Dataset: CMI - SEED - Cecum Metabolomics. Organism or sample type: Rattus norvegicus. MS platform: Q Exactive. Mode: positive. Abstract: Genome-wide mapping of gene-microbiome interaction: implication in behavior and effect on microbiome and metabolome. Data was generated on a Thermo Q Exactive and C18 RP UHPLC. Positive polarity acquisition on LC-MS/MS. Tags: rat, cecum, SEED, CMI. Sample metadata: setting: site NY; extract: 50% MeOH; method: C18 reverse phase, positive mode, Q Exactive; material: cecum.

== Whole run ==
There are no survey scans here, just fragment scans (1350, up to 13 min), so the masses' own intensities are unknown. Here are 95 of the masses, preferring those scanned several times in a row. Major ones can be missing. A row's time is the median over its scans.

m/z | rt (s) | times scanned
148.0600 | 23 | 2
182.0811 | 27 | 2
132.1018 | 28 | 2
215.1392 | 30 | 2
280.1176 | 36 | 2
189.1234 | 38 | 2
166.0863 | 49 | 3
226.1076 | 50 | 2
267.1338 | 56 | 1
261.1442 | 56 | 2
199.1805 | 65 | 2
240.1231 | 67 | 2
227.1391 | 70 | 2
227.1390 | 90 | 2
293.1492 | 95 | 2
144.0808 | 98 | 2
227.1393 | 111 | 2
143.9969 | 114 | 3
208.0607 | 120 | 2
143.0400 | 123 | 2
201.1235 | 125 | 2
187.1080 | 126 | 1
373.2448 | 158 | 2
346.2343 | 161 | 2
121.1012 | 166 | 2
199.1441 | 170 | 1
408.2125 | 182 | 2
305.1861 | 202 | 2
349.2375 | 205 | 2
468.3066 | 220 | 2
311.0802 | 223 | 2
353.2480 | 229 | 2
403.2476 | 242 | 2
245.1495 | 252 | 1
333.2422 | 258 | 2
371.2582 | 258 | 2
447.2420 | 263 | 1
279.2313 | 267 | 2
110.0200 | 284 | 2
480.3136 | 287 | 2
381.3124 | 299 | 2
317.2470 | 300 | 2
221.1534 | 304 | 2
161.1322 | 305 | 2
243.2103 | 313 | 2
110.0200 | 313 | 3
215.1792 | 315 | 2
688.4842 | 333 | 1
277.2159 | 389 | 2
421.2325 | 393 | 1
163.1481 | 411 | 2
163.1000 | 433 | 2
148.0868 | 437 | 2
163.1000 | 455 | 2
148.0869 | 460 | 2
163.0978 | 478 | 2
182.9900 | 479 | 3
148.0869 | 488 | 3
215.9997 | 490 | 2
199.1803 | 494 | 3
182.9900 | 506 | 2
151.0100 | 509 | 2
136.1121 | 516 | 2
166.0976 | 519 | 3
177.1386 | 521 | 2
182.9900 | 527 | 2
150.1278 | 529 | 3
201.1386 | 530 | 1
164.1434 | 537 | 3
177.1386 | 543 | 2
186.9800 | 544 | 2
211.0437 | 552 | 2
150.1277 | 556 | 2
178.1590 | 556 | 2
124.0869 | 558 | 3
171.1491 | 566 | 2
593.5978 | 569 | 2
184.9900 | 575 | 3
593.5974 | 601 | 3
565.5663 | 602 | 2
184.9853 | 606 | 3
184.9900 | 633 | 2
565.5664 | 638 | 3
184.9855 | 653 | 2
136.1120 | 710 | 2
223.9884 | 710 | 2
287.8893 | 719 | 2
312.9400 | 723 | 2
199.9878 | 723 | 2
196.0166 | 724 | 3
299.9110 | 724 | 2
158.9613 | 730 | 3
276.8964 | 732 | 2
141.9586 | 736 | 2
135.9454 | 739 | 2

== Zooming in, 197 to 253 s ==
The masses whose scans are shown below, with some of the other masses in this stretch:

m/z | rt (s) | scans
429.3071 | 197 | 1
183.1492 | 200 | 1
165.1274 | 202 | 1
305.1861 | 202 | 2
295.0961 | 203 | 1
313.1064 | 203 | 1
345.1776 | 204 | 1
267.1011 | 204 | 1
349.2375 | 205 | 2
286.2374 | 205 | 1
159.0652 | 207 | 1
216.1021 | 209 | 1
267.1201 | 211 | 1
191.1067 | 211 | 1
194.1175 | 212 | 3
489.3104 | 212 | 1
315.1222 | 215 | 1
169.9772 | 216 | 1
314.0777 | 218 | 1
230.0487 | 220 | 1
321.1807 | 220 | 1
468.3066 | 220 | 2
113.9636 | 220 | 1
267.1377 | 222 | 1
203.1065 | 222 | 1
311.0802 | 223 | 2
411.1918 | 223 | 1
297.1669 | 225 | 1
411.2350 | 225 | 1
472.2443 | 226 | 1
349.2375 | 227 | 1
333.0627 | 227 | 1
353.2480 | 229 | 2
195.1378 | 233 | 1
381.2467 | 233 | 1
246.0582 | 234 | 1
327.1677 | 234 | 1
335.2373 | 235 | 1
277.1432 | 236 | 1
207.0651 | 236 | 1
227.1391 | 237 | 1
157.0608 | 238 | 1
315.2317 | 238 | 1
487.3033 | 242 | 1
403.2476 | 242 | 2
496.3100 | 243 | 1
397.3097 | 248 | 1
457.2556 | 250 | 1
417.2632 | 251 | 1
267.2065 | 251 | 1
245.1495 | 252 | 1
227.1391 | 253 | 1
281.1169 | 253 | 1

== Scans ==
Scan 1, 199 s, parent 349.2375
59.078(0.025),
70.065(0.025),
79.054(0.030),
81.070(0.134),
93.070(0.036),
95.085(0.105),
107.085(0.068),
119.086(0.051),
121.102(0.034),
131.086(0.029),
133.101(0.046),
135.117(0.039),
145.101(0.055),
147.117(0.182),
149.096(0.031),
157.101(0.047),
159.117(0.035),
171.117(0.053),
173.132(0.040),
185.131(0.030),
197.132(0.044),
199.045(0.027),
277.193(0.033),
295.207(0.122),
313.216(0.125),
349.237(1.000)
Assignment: Losses from the precursor: 2 H2O to 313.216, 3 H2O to 295.207. Low-mass fragments fit 173.132 C13H17+, 171.117 C13H15+, 159.117 C12H15+, 157.101 C12H13+, 147.117 C11H15+, 145.101 C11H13+, 135.117 C10H15+, 133.101 C10H13+, 131.086 C10H11+, 121.102 C9H13+, 119.086 C9H11+, 107.085 C8H11+, 95.085 C7H11+, 93.070 C7H9+, 81.070 C6H9+, 79.054 C6H7+, 70.065 C4H8N+. No confident formula. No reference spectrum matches.

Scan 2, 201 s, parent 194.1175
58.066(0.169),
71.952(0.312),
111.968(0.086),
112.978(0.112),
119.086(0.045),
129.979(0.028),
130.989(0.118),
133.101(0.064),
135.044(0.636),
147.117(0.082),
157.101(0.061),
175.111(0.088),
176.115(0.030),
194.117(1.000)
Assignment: C11H16NO2+; most likely C11H16NO2 as [M]+. No structure assigned.
Chance of each structure for C11H16NO2 [M]+: (4-carboxyphenyl)methyl-trimethylazanium, C[N+](C)(C)Cc1ccc(C(=O)O)cc1: 0.48 | (3-carboxyphenyl)methyl-trimethylazanium, C[N+](C)(C)Cc1cccc(C(=O)O)c1: 0.03 | other: 0.49
Fragment ions: 58.066 C3H8N+ | 119.086 C9H11+ (loss of C2H5NO2) | 133.101 C10H13+ (loss of CH3NO2) | 135.044 C8H7O2+ (loss of C3H9N) | 194.117 C11H16NO2+ precursor

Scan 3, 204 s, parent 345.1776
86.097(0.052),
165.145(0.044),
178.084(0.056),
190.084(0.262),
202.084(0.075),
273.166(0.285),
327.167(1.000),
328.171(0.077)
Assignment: Losses from the precursor: H2O to 327.167. Low-mass fragments fit 86.097 C5H12N+. No confident formula. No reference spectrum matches.

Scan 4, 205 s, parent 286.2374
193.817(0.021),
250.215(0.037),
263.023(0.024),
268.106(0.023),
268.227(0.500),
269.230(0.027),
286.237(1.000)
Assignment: Composition C16H32NO3+; not identified further. A better scan would help confirm this.
Fragment ions: 268.227 C16H30NO2+ (loss of H2O) | 286.237 C16H32NO3+ precursor

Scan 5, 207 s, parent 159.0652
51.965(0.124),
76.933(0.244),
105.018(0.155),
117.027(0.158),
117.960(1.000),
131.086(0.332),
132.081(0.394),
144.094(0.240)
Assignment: Best ion formula, uncertain: C7H11O4+. A better scan would help confirm this.

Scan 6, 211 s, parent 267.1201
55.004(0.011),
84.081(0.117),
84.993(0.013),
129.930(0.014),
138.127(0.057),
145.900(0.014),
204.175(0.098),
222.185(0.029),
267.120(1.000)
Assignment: Low-mass fragments fit 84.081 C5H10N+. No confident formula. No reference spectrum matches.

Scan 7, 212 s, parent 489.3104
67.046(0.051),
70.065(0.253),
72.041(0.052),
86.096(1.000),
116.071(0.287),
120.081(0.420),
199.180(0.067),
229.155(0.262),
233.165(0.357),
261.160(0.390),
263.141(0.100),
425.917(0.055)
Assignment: Ranked ion formulas (unconfirmed): C31H41N2O3+ 0.69. The first would be C31H40N2O3 as [M+H]+. Under C31H41N2O3+: peaks explained: 261.160 C15H21N2O2+, 233.165 C14H21N2O+, 229.155 C11H21N2O3+, 199.180 C11H23N2O+, 120.081 C8H10N+, 116.071 C5H10NO2+, 86.096 C5H12N+, 70.065 C4H8N+. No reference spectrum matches.

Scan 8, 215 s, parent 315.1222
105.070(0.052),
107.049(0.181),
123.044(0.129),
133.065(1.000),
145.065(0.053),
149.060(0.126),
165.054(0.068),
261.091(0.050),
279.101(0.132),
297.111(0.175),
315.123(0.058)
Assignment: C18H19O5+; most likely C18H18O5 as [M+H]+. No structure assigned. Likely class: Furanoid lignans.
Chance of each structure for C18H18O5 [M+H]+: 5-Hydroxyenterolactone, O=C1OCC(Cc2cccc(O)c2)C1Cc1cc(O)cc(O)c1: 0.26 | 4'-Hydroxyenterolactone, O=C1OCC(Cc2ccc(O)c(O)c2)C1Cc1cccc(O)c1: 0.10 | 4-Hydroxyenterolactone, O=C1OCC(Cc2cccc(O)c2)C1Cc1ccc(O)c(O)c1: 0.08 | 6'-Hydroxyenterolactone, O=C1OCC(Cc2cc(O)ccc2O)C1Cc1cccc(O)c1: 0.04 | 6-Hydroxyenterolactone, O=C1OCC(Cc2cccc(O)c2)C1Cc1cc(O)ccc1O: 0.04 | other: 0.48
Fragment ions: 105.070 C8H9+ | 107.049 C7H7O+ | 123.044 C7H7O2+ | 133.065 C9H9O+ | 145.065 C10H9O+ | 149.060 C9H9O2+ | 165.054 C9H9O3+ | 261.091 C18H13O2+ (loss of 3 H2O) | 279.101 C18H15O3+ (loss of 2 H2O) | 297.111 C18H17O4+ (loss of H2O) | 315.123 C18H19O5+ precursor

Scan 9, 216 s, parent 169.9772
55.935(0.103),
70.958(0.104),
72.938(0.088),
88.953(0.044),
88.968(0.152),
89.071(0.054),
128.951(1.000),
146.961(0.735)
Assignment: Reads as inorganic or metal-containing ion.

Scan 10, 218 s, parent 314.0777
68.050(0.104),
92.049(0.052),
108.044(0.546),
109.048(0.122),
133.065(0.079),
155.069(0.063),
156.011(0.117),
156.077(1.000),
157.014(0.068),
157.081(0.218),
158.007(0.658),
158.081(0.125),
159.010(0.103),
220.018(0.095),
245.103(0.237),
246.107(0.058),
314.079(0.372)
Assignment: Low-mass fragments fit 158.081 C7H12NO3+, 156.077 C6H10N3O2+, 108.044 C6H6NO+, 92.049 C6H6N+, 68.050 C4H6N+. No confident formula. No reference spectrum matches.

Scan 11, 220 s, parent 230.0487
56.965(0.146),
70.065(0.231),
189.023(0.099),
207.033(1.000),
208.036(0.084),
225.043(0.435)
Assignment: Reads as siloxane background ion.

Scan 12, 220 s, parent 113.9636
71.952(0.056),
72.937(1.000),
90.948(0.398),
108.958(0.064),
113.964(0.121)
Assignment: Likely iron adduct ion: FeC2H4NO+.

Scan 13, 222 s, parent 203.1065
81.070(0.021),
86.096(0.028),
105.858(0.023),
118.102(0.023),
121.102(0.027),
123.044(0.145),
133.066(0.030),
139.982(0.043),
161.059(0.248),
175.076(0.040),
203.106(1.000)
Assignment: Losses from the precursor: C2H4 to 175.076, C3H6 to 161.059. Low-mass fragments fit 123.044 C7H7O2+, 86.096 C5H12N+, 81.070 C6H9+. No confident formula. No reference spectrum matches.

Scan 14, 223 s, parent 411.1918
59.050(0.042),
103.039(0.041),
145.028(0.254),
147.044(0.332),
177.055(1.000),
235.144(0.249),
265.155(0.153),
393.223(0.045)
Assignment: [M+H]+ of C23H26N2O5, probably COc1cc(C=CC(=O)NCCCCNC(=O)C=Cc2ccc(O)cc2)ccc1O. Likely class: Cinnamic acids and derivatives.
Chance of each structure for C23H26N2O5 [M+H]+: COc1cc(C=CC(=O)NCCCCNC(=O)C=Cc2ccc(O)cc2)ccc1O: 0.71 | Coumaroyl feruloylputrescine, COc1cc(C=CC(=O)N(CCCCN)C(=O)C=Cc2ccc(O)cc2)ccc1O: 0.04 | other: 0.25
Fragment ions: 59.050 C3H7O+ | 103.039 C4H7O3+ | 145.028 C9H5O2+ | 147.044 C9H7O2+ coumaroyl acylium | 177.055 C10H9O3+ feruloyl acylium | 235.144 C13H19N2O2+ | 265.155 C14H21N2O3+

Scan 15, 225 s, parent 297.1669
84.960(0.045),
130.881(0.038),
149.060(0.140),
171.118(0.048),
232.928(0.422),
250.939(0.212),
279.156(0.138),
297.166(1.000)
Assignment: Reads as inorganic or metal-containing ion.

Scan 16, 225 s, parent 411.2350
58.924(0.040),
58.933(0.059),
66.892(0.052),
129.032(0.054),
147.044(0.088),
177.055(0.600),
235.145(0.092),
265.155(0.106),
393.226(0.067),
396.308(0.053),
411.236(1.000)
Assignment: Best ion formula, uncertain: C20H36NaO7+. A better scan would help confirm this.
Fragment ions: 147.044 C9H7O2+ | 177.055 C10H9O3+ | 411.236 C20H36NaO7+ precursor

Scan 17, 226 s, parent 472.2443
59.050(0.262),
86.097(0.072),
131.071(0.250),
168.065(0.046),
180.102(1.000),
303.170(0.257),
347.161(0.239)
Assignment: Best ion formula, uncertain: C25H34N3O6+. Another ion of the same compound would help confirm this.
Fragment ions: 59.050 C3H7O+ | 86.097 C5H12N+ | 131.071 C6H11O3+ | 168.065 C8H10NO3+ | 180.102 C10H14NO2+ | 303.170 C17H23N2O3+ | 347.161 C18H23N2O5+

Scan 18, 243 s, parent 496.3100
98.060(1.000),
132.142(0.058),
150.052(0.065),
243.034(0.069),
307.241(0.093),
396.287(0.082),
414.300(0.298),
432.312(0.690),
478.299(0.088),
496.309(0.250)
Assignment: C27H46NO5S+; most likely C27H45NO5S as [M+H]+. No structure assigned.
Chance of each structure for C27H45NO5S [M+H]+: CC(CCC(=O)NCCS(C)=O)C1CCC2C3C(O)CC4CC(O)CCC4(C)C3CC(=O)C12C (in silico): 0.20 | other: 0.80
Fragment ions: 98.060 C5H8NO+ | 414.300 C26H40NO3+ | 432.312 C26H42NO4+ (loss of CH4OS) | 478.299 C27H44NO4S+ (loss of H2O) | 496.309 C27H46NO5S+ precursor

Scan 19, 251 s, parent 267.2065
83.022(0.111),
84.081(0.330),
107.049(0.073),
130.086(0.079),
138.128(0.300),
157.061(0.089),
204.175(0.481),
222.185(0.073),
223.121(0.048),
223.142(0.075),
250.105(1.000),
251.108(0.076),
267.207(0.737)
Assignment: Composition C15H27N2O2+; not identified further. Likely class: Carboxylic acids and derivatives. A better scan would help confirm this.
Fragment ions: 84.081 C5H10N+ | 107.049 C7H7O+ | 130.086 C6H12NO2+ | 138.128 C9H16N+ | 204.175 C14H22N+ (loss of CH5NO2) | 222.185 C14H24NO+ (loss of CH3NO) | 267.207 C15H27N2O2+ precursor

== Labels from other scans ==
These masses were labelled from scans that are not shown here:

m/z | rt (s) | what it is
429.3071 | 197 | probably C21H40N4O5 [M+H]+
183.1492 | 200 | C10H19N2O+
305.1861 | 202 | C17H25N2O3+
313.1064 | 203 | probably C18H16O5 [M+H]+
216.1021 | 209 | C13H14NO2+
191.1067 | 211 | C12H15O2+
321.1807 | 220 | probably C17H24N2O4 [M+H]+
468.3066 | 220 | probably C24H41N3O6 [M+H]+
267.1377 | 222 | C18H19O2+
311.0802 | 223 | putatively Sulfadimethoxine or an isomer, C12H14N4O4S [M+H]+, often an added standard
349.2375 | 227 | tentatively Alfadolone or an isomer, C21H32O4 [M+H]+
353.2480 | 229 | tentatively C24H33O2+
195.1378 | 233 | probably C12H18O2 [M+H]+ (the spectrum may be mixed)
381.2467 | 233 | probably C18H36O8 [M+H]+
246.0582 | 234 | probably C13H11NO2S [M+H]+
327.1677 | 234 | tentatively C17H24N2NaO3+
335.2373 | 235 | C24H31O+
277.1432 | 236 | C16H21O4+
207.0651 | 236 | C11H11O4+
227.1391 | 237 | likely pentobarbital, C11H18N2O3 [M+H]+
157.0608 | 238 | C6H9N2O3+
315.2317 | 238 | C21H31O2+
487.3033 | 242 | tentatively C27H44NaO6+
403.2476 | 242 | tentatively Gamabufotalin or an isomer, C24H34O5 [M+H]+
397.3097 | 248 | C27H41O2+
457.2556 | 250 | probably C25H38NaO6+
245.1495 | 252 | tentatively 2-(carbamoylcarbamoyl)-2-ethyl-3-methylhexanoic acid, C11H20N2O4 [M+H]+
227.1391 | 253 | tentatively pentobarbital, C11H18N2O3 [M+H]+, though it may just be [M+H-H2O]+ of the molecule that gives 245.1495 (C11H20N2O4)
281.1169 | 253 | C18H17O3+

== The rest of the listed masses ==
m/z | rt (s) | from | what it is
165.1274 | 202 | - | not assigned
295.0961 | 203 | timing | probably [M+H-H2O]+ of the molecule that gives 313.1064 (C18H16O5)
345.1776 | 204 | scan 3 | not assigned
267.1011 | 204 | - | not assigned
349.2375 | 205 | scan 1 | not assigned
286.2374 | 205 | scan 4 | probably C16H32NO3+
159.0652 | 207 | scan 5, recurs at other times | tentatively C7H11O4+ (perhaps background, or a peak's tail)
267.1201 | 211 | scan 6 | not assigned
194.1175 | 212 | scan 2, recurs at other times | probably C11H16NO2 [M]+ (perhaps background, or a peak's tail)
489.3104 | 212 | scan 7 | not assigned
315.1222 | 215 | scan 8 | probably C18H18O5 [M+H]+
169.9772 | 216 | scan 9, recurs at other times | probably an inorganic or metal-containing ion (perhaps background, or a peak's tail)
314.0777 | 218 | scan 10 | not assigned
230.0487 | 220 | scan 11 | probably a siloxane background ion
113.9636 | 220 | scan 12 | probably an iron adduct ion
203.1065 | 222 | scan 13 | not assigned
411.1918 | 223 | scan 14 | likely COc1cc(C=CC(=O)NCCCCNC(=O)C=Cc2ccc(O)cc2)ccc1O, C23H26N2O5 [M+H]+
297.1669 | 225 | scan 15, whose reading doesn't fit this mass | not assigned
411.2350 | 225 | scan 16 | tentatively C20H36NaO7+
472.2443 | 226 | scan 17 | tentatively C25H34N3O6+
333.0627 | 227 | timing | probably [M+Na]+ of the molecule that gives 311.0802 (putatively Sulfadimethoxine or an isomer), often an added standard
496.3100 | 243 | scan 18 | probably C27H45NO5S [M+H]+
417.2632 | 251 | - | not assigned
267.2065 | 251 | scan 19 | probably C15H27N2O2+

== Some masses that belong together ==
- At 203 s, 2 masses probably come from one molecule, C18H16O5: 313.1064 [M+H]+ and 295.0961 [M+H-H2O]+.
- At 223 s, 2 masses probably come from one molecule, putatively Sulfadimethoxine or an isomer (C12H14N4O4S), often an added standard: 311.0802 [M+H]+ and 333.0627 [M+Na]+.